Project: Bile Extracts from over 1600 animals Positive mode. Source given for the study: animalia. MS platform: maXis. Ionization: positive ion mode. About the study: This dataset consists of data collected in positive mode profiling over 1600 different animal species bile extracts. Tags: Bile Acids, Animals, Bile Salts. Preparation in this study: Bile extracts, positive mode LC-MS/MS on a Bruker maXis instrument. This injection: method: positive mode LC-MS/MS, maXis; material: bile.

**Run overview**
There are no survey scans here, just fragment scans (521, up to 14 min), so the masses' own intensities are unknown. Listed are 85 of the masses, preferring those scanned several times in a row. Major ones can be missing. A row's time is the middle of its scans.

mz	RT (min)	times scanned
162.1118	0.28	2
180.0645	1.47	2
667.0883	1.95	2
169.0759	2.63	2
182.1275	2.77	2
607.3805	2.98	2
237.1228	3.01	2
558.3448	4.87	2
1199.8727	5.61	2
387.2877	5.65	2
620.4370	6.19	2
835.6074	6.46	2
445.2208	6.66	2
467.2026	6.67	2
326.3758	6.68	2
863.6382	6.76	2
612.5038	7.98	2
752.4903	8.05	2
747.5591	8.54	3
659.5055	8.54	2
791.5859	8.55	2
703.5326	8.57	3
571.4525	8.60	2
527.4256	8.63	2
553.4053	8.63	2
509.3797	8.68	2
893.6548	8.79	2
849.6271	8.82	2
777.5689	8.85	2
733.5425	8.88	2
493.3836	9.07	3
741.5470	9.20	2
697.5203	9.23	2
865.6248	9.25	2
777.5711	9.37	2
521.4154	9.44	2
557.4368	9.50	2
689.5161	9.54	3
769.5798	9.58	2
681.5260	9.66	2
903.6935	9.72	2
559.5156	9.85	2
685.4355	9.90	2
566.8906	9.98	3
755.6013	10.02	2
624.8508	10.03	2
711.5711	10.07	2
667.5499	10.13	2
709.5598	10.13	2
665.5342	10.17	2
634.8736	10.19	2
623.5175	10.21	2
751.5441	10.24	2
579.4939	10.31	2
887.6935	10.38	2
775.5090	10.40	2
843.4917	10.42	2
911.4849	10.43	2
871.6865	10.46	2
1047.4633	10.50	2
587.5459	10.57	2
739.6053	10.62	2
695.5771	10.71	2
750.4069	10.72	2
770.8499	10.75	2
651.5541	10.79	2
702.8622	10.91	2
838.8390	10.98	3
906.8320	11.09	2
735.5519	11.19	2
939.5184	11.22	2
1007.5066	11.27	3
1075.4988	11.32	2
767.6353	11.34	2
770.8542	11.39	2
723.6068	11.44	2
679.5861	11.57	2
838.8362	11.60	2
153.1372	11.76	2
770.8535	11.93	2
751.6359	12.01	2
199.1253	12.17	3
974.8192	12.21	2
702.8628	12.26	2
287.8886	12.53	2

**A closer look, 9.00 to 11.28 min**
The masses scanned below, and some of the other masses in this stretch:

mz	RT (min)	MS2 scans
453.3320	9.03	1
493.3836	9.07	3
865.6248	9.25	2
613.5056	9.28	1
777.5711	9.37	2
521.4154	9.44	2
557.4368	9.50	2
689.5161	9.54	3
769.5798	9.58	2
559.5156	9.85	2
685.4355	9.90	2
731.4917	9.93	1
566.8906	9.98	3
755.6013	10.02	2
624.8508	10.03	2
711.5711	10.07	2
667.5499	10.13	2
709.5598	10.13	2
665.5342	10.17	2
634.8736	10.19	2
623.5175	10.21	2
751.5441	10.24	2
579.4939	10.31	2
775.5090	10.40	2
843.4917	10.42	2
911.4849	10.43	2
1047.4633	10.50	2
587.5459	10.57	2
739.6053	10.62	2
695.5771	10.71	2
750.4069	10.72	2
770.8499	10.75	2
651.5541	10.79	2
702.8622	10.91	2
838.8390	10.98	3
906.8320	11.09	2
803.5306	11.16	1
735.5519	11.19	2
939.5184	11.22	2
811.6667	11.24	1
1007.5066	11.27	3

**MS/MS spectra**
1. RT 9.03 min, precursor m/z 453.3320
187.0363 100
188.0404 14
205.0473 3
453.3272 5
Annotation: Best ion formula, uncertain: C28H46NaO3+. Estimated probability 0.58.
Ranked candidates for C28H46O3 [M+Na]+: Cc1c(O)cc2c(c1C=O)OC(C)(CCCC(C)CCCC(C)CCCC(C)C)CC2 0.11 | Cc1cc(O)c(C=O)c2c1OC(C)(CCCC(C)CCCC(C)CCCC(C)C)CC2 0.10 | CC(=O)c1c(O)ccc2c1OC(C)(CCCC(C)CCCC(C)CCCC(C)C)CC2 0.06 | CC(=O)c1cc2c(cc1O)OC(C)(CCCC(C)CCCC(C)CCCC(C)C)CC2 0.04 | something else 0.69
Assigned peaks: 187.0363: C9H8NaO3+ | 453.3272: precursor

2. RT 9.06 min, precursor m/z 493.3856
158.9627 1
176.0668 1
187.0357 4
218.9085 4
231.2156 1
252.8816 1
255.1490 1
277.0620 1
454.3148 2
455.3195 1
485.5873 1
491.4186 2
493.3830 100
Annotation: Best ion formula, uncertain: C28H54NaO5+. This scan alone may not settle the call.

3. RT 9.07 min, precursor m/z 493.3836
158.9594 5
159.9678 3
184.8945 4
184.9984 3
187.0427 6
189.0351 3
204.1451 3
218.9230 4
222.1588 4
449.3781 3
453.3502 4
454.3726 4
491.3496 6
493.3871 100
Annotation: Best ion formula, uncertain: C28H54NaO5+. This scan alone may not settle the call.

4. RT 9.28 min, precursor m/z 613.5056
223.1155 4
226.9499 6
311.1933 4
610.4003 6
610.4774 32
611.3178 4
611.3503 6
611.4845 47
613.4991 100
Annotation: Candidate ion formulas, none certain: C36H69O7+ 0.10.

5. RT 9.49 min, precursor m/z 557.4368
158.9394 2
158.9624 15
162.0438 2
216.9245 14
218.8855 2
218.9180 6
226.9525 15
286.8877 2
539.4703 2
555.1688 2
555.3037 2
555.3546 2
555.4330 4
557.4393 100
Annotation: Best ion formula, uncertain: C35H58NO4+. The selected precursor is its M+1 isotope peak.

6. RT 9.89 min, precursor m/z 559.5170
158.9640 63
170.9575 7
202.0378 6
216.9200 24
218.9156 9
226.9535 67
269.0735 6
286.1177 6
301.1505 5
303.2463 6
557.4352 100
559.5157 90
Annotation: Reads as inorganic or metal-containing ion. Estimated probability 0.80.

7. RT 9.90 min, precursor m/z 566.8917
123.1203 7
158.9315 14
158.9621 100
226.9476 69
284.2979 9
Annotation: Reads as salt cluster ion. This scan alone may not settle the call. Estimated probability 0.77.

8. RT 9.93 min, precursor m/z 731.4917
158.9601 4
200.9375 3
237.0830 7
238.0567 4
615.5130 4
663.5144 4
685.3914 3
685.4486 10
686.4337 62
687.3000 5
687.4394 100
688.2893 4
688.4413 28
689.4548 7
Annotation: Mass differences fit C2H7N to 686.4337, C2H6O to 685.4486.

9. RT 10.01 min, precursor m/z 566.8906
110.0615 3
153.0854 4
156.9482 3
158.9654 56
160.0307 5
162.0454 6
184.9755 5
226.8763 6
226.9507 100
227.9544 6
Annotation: Reads as salt cluster ion. Estimated probability 0.80.

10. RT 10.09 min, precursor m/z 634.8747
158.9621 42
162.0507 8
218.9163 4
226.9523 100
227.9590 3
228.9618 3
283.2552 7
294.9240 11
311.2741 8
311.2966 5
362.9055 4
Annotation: Reads as salt cluster ion. Estimated probability 0.80.

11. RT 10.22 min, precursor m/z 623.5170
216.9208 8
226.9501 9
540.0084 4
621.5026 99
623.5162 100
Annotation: Reads as inorganic or metal-containing ion. Estimated probability 0.80.

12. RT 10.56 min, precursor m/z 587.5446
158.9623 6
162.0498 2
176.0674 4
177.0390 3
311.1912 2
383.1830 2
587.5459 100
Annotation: Reads as inorganic or metal-containing ion. This scan alone may not settle the call. Estimated probability 0.78.

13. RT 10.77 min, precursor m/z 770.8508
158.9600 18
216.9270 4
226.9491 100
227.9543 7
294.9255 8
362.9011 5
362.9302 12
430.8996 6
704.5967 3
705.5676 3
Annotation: Reads as salt cluster ion. Estimated probability 0.90.

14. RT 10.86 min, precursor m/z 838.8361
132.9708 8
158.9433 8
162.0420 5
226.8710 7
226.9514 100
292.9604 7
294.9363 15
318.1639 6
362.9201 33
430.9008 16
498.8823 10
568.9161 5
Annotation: Reads as salt cluster ion. This scan alone may not settle the call. Estimated probability 0.74.

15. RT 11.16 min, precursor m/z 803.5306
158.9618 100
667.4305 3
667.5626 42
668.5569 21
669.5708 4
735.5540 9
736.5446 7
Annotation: Ion formula C43H77N2NaO8P+; adduct and structure open. Another ion of the same compound would help confirm this.

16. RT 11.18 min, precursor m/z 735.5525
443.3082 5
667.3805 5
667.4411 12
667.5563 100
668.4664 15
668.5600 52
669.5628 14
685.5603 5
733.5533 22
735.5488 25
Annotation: Best ion formula, uncertain: C45H76NaO6+. Another ion of the same compound would help confirm this.

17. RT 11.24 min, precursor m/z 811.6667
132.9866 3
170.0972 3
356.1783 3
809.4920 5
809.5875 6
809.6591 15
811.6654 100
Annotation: Best ion formula, uncertain: C48H91O9+. Another ion of the same compound would help confirm this.

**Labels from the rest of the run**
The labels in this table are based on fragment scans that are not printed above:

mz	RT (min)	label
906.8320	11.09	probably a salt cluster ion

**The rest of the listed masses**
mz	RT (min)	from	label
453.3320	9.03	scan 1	tentatively C28H46NaO3+
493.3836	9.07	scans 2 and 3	tentatively C28H54NaO5+
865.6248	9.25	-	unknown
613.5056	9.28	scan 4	unknown
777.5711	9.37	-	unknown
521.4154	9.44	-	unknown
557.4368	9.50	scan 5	perhaps an isotope peak of C35H58NO4+
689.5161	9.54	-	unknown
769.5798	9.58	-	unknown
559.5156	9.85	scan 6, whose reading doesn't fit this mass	unknown
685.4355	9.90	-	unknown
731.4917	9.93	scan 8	unknown
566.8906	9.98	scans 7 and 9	probably a salt cluster ion
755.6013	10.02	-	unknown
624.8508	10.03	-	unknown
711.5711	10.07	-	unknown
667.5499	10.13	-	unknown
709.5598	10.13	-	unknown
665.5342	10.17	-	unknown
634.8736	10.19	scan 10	probably a salt cluster ion
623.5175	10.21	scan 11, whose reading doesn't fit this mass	unknown
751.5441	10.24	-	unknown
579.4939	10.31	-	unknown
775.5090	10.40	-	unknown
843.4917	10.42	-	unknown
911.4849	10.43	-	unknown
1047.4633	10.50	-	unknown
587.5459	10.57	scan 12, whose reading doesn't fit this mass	unknown
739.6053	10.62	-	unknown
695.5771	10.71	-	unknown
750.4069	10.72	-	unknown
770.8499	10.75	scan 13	probably a salt cluster ion
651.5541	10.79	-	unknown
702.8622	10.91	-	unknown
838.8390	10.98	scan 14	probably a salt cluster ion
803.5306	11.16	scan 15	probably C43H77N2NaO8P+
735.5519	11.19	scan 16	tentatively C45H76NaO6+
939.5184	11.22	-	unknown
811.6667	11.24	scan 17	tentatively C48H91O9+
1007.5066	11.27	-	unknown